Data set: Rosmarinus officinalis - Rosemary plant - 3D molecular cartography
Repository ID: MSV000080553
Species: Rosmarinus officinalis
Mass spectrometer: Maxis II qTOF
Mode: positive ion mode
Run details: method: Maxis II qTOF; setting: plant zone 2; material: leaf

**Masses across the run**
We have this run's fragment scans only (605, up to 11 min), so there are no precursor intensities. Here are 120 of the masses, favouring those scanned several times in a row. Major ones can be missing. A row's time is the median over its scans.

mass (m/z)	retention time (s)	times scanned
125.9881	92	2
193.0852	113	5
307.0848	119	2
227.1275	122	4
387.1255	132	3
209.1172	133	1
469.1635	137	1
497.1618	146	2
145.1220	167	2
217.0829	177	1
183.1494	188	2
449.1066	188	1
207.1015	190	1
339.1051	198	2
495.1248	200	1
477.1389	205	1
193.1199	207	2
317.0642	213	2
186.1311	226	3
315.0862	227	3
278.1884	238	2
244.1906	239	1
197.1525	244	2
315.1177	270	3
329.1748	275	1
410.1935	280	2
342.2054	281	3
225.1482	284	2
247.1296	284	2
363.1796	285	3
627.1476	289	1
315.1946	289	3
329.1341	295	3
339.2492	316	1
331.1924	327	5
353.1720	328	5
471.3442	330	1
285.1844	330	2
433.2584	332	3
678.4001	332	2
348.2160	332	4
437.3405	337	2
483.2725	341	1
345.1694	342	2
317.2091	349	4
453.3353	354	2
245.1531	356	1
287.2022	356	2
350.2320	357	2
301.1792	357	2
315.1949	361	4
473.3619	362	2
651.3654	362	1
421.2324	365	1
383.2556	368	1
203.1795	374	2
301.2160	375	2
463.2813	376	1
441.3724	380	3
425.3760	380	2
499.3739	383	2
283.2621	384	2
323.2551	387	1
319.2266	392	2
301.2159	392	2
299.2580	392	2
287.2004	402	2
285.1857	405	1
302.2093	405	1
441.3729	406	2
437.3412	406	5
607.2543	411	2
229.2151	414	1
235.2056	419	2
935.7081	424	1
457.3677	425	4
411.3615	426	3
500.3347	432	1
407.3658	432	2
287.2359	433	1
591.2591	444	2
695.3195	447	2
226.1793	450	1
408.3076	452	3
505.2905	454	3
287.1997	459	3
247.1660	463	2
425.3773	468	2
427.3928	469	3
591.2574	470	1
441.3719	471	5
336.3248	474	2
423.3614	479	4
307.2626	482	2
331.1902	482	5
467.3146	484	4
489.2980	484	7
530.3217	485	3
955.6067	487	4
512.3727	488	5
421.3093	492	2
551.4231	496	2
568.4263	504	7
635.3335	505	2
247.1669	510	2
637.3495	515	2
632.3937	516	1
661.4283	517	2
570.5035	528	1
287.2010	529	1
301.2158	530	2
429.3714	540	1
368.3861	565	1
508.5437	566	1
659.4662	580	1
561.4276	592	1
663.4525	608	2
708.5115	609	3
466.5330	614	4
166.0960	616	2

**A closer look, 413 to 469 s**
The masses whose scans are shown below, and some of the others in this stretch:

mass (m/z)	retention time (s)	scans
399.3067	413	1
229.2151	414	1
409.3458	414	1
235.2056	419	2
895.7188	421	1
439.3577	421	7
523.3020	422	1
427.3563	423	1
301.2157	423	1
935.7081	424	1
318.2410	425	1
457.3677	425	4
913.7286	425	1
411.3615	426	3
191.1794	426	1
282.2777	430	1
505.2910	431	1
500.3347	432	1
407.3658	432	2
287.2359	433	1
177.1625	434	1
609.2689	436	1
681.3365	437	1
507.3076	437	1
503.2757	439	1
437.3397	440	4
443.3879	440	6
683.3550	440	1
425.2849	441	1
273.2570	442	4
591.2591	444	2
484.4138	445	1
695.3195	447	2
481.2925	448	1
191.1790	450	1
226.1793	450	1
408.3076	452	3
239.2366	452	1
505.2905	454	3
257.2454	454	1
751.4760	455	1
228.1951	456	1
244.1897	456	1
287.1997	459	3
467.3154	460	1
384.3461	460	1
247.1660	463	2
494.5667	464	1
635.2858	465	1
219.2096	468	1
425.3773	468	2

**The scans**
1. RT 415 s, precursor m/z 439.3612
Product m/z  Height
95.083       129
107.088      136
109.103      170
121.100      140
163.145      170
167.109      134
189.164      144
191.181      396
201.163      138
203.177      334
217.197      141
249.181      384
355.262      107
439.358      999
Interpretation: Composition C30H47O2+; not identified further. A better scan would help confirm this.

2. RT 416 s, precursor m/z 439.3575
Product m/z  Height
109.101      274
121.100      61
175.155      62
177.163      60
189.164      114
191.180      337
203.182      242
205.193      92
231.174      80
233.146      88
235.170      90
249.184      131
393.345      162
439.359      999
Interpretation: Composition C30H47O2+; not identified further. Estimated probability 0.99. Likely class: Prenol lipids.
Peak assignments:
109.101: C8H13+
121.100: C9H13+
177.163: C13H21+
189.164: C14H21+
191.180: C14H23+
231.174: C16H23O+
235.170: C15H23O2+
249.184: C16H25O2+
439.359: C30H47O2+ precursor

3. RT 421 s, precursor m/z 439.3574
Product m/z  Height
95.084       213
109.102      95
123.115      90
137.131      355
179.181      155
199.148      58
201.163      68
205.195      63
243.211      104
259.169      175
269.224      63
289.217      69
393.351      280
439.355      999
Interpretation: Composition C30H47O2+; not identified further. Estimated probability 1.00. Likely class: Prenol lipids.
Peak assignments:
109.102: C8H13+
199.148: C15H19+
201.163: C15H21+
205.195: C15H25+
243.211: C18H27+
259.169: C17H23O2+
269.224: C20H29+
289.217: C19H29O2+
393.351: C29H45+
439.355: C30H47O2+ precursor

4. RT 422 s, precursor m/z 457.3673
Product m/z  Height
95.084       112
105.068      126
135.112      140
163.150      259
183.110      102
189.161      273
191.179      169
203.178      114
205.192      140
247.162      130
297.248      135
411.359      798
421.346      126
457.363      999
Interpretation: Ion C30H49O3+, likely [M+H]+ of C30H48O3; structure open.

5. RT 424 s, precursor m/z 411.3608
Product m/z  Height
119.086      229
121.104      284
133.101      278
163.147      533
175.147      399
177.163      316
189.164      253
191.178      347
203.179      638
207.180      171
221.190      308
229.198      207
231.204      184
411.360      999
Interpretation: Ion formula probably C29H47O+. Estimated probability 0.83.
Structure candidates, most likely first:
CC1(C)CCC2(O)CCC3(C)C(=CCC4C5(C)CCC(O)C(C)(C)C5CCC43C)C2C1 as [M+H-H2O]+ 0.21
CC1(C)CCC2=C(C1)C1=CCC3C4(C)CCC(O)C(C)(C)C4CCC3(C)C1(C)CC2 as [M+H]+ 0.12
CC1CCC2(C)C(CCC3(C)C2CC=C2C4C(C)CCCC4(C=O)CCC23C)C1C as [M+H]+ 0.08
not listed 0.59
Peak assignments:
119.086: C9H11+
133.101: C10H13+
163.147: C12H19+
175.147: C13H19+
177.163: C13H21+
189.164: C14H21+
191.178: C14H23+
203.179: C15H23+
221.190: C15H25O+
411.360: C29H47O+ precursor

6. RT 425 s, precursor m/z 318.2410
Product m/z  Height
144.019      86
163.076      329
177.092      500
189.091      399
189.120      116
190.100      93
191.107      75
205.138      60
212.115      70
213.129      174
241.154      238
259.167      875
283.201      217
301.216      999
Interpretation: Composition C20H32NO2+; not identified further. Estimated probability 0.95.
Peak assignments:
163.076: C10H11O2+
177.092: C11H13O2+
189.091: C12H13O2+
191.107: C12H15O2+
301.216: C20H29O2+

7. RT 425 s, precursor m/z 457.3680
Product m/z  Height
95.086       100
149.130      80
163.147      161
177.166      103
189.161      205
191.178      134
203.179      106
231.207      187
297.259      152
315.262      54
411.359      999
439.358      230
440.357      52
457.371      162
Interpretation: Ion C30H49O3+, likely [M+H]+ of C30H48O3; structure open. Estimated probability 0.91. Likely class: Prenol lipids.
Peak assignments:
95.086: C7H11+
163.147: C12H19+
191.178: C14H23+
203.179: C15H23+
297.259: C22H33+
411.359: C29H47O+
439.358: C30H47O2+
457.371: C30H49O3+ precursor

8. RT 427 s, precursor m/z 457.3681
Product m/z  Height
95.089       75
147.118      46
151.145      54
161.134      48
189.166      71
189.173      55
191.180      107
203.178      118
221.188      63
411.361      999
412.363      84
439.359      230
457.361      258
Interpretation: Ion C30H49O3+, likely [M+H]+ of C30H48O3; structure open. Estimated probability 0.93. Likely class: Prenol lipids.
Structure candidates for C30H48O3 [M+H]+, most likely first:
Ursolic acid, CC1CCC2(C(=O)O)CCC3(C)C(=CCC4C5(C)CCC(O)C(C)(C)C5CCC43C)C2C1C 0.14
CC(C)C1CCC2(C(=O)O)CCC3(C)C(CCC4C5(C)CCC(=O)C(C)(C)C5CCC43C)C12 0.11
Oleanolic acid, CC1(C)CCC2(C(=O)O)CCC3(C)C(=CCC4C5(C)CCC(O)C(C)(C)C5CCC43C)C2C1 0.08
Bacosine, C=C(C)C1CCC2(C)CCC3(C(=O)O)C(CCC4C5(C)CCC(O)C(C)(C)C5CCC43C)C12 0.04
28-oxoallobetulin, CC1(C)CCC23CCC4(C)C(CCC5C6(C)CCC(O)C(C)(C)C6CCC54C)C2C1OC3=O 0.04
not listed 0.59
Peak assignments:
147.118: C11H15+
191.180: C14H23+
203.178: C15H23+
221.188: C15H25O+
411.361: C29H47O+
439.359: C30H47O2+

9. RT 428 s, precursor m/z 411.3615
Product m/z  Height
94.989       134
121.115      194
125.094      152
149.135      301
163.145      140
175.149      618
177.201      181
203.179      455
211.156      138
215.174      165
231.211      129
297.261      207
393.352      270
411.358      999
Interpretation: Composition C29H47O+; not identified further.

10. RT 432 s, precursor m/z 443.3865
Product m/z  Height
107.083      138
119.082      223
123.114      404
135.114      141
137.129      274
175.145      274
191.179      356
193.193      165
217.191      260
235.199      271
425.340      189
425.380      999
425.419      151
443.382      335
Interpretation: Ion C30H51O2+, likely [M+H]+ of C30H50O2; structure open. Much of the strong signal is not assigned to this ion.

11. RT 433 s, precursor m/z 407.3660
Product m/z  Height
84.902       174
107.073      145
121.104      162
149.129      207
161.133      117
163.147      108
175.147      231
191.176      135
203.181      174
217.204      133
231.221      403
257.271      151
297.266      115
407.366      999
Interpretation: Ion formula probably C30H47+. A better scan would help confirm this.

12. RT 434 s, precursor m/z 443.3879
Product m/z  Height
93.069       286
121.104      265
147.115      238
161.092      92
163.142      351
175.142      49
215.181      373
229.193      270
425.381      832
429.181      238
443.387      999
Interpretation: Composition C30H51O2+; not identified further.

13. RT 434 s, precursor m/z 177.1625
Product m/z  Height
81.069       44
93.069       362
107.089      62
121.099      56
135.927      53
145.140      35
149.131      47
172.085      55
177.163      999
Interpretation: Ion formula probably C13H21+. Estimated probability 0.72.
Peak assignments:
81.069: C6H9+
93.069: C7H9+
177.163: C13H21+ precursor

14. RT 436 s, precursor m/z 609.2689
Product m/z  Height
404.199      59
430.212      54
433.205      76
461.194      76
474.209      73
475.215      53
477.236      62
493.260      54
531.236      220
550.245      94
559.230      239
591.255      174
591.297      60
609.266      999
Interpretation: Ion formula probably C35H37N4O6+. Estimated probability 0.52. Likely class: Tetrapyrroles and derivatives.
Peak assignments:
430.212: C26H28N3O3+
474.209: C32H28NO3+
477.236: C28H33N2O5+
559.230: C34H31N4O4+
591.255: C35H35N4O5+
609.266: C35H37N4O6+ precursor

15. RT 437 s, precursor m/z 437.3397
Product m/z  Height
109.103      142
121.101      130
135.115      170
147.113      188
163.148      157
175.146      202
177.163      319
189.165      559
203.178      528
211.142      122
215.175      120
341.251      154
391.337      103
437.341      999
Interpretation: Composition C30H45O2+; not identified further. Estimated probability 0.96. Likely class: Prenol lipids.
Peak assignments:
121.101: C9H13+
135.115: C10H15+
163.148: C12H19+
177.163: C13H21+
189.165: C14H21+
203.178: C15H23+
391.337: C29H43+
437.341: C30H45O2+ precursor

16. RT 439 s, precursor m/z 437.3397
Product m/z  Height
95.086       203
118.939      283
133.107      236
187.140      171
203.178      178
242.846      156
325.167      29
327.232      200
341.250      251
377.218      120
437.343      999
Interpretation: Composition C30H45O2+; not identified further. A better scan would help confirm this.

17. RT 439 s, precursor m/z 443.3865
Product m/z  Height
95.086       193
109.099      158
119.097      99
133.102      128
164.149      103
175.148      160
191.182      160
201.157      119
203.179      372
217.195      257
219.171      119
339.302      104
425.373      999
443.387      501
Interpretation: Ion C30H51O2+, likely [M+H]+ of C30H50O2; structure open.

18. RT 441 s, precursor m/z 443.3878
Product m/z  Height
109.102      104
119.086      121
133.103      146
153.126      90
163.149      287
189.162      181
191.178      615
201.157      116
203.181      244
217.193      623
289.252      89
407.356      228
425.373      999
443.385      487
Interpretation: Composition C30H51O2+; not identified further.

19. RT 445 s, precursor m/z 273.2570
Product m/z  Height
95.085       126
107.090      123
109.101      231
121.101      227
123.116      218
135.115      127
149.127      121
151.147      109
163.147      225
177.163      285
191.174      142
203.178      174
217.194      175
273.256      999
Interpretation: Composition C20H33+; not identified further. Estimated probability 1.00.
Peak assignments:
95.085: C7H11+
109.101: C8H13+
121.101: C9H13+
123.116: C9H15+
151.147: C11H19+
163.147: C12H19+
177.163: C13H21+
203.178: C15H23+
217.194: C16H25+
273.256: C20H33+ precursor

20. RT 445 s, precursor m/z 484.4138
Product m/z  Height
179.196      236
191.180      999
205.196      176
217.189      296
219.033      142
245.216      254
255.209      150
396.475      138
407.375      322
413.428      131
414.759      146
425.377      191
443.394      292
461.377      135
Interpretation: Ion formula probably C32H54NO2+.

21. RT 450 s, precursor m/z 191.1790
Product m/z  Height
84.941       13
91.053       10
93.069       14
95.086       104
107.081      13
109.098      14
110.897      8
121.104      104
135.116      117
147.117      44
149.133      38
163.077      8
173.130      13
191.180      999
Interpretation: Composition C14H23+; not identified further. Estimated probability 1.00.
Peak assignments:
91.053: C7H7+
93.069: C7H9+
95.086: C7H11+
135.116: C10H15+
147.117: C11H15+
149.133: C11H17+
191.180: C14H23+ precursor

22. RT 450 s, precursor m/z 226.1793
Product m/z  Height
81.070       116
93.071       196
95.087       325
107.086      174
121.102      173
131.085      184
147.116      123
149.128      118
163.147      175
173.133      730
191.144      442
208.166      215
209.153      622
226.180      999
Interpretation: Composition C13H24NO2+; not identified further. Estimated probability 1.00.
Peak assignments:
81.070: C6H9+
95.087: C7H11+
107.086: C8H11+
121.102: C9H13+
131.085: C10H11+
147.116: C11H15+
163.147: C12H19+
173.133: C13H17+
191.144: C13H19O+
209.153: C13H21O2+
226.180: C13H24NO2+ precursor

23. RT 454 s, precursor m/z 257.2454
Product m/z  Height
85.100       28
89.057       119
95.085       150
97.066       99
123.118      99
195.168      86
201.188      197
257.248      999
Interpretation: Ion formula probably C16H33O2+.

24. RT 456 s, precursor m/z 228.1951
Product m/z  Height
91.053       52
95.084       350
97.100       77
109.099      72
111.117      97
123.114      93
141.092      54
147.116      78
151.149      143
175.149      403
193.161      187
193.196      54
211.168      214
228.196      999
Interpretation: Composition C13H26NO2+; not identified further. Estimated probability 1.00. Likely class: Fatty Acyls.
Peak assignments:
91.053: C7H7+
95.084: C7H11+
97.100: C7H13+
111.117: C8H15+
141.092: C8H13O2+
147.116: C11H15+
151.149: C11H19+
175.149: C13H19+
211.168: C13H23O2+
228.196: C13H26NO2+ precursor

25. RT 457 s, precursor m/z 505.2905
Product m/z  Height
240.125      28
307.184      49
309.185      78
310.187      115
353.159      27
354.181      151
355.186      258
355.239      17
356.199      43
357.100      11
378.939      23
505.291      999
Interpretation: Ranked ion formulas (unconfirmed): C27H41N2O7+ 0.14.

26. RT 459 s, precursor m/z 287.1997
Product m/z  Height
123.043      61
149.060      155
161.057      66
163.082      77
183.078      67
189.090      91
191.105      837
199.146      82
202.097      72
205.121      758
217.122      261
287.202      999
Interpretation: Composition C19H27O2+; not identified further. Estimated probability 0.97.
Peak assignments:
123.043: C7H7O2+
149.060: C9H9O2+
189.090: C12H13O2+
191.105: C12H15O2+
199.146: C15H19+
205.121: C13H17O2+
217.122: C14H17O2+
287.202: C19H27O2+ precursor

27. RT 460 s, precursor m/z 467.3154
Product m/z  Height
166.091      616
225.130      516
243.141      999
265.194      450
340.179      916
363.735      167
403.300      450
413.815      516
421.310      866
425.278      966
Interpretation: Losses from the precursor: CH2O2 to 421.310, CH2O2 + H2O to 403.300.

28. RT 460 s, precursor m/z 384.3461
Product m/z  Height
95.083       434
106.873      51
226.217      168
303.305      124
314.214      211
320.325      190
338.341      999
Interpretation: [M+H]+ of C23H45NO3; a weak lead is 4-hydroxy-1-octadecylpyrrolidine-2-carboxylic acid, CCCCCCCCCCCCCCCCCCN1CC(O)CC1C(=O)O or something close to it. Estimated probability 0.56.
Structure candidates for C23H45NO3 [M+H]+, most likely first:
4-hydroxy-1-octadecylpyrrolidine-2-carboxylic acid, CCCCCCCCCCCCCCCCCCN1CC(O)CC1C(=O)O 0.16
not listed 0.84
Peak assignments:
226.217: C14H28NO+
303.305: C22H39+
338.341: C22H44NO+

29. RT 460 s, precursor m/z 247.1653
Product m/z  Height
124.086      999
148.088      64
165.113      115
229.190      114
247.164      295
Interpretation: Ion formula probably C12H19N6+. Estimated probability 0.74.
Peak assignments:
124.086: C6H10N3+
148.088: C8H10N3+
165.113: C8H13N4+
247.164: C12H19N6+ precursor

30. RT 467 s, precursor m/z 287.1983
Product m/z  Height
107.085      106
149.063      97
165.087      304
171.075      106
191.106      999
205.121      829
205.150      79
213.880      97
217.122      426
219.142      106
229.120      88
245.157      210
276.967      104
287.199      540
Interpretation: Composition C19H27O2+; not identified further. Estimated probability 0.99. Likely class: Prenol lipids.
Peak assignments:
107.085: C8H11+
191.106: C12H15O2+
205.121: C13H17O2+
217.122: C14H17O2+
229.120: C15H17O2+
287.199: C19H27O2+ precursor

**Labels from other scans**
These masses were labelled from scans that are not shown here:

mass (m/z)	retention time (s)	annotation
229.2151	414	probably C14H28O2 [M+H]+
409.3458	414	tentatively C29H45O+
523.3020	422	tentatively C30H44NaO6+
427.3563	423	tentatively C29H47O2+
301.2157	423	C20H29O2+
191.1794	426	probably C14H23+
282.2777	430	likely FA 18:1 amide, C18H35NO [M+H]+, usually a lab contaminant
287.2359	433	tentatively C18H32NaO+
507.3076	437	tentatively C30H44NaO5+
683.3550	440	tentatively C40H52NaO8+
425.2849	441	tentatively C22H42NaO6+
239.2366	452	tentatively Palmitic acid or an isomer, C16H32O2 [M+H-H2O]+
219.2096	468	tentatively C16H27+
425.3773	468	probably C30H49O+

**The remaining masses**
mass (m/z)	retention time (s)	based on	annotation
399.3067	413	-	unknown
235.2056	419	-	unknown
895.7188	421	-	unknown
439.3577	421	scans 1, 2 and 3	probably C30H47O2+
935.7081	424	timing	probably [2M+Na]+ of the molecule that gives 457.3677 (C30H48O3)
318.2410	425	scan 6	C20H32NO2+
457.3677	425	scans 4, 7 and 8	probably C30H48O3 [M+H]+
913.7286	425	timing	probably [2M+H]+ of the molecule that gives 457.3677 (C30H48O3)
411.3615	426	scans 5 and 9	tentatively C29H47O+
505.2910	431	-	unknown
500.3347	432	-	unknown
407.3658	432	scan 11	tentatively C30H47+
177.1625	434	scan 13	tentatively C13H21+
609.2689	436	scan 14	tentatively C35H37N4O6+
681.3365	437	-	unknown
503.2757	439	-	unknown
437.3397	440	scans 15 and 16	C30H45O2+
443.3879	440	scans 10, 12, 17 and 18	probably C30H50O2 [M+H]+ (the spectrum may be mixed)
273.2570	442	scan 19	C20H33+
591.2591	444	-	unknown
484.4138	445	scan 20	tentatively C32H54NO2+
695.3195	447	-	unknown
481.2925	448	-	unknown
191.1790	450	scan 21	C14H23+
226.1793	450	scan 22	C13H24NO2+
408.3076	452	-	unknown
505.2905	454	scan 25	unknown
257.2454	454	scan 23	tentatively C16H33O2+
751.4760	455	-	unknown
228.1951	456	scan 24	C13H26NO2+
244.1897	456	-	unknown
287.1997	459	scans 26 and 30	C19H27O2+
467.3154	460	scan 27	unknown
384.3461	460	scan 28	tentatively 4-hydroxy-1-octadecylpyrrolidine-2-carboxylic acid or an isomer, C23H45NO3 [M+H]+
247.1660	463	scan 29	tentatively C12H19N6+
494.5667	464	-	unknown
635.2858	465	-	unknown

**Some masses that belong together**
- At 425 s, 3 masses probably come from one molecule, C30H48O3: 457.3677 [M+H]+, 913.7286 [2M+H]+ and 935.7081 [2M+Na]+.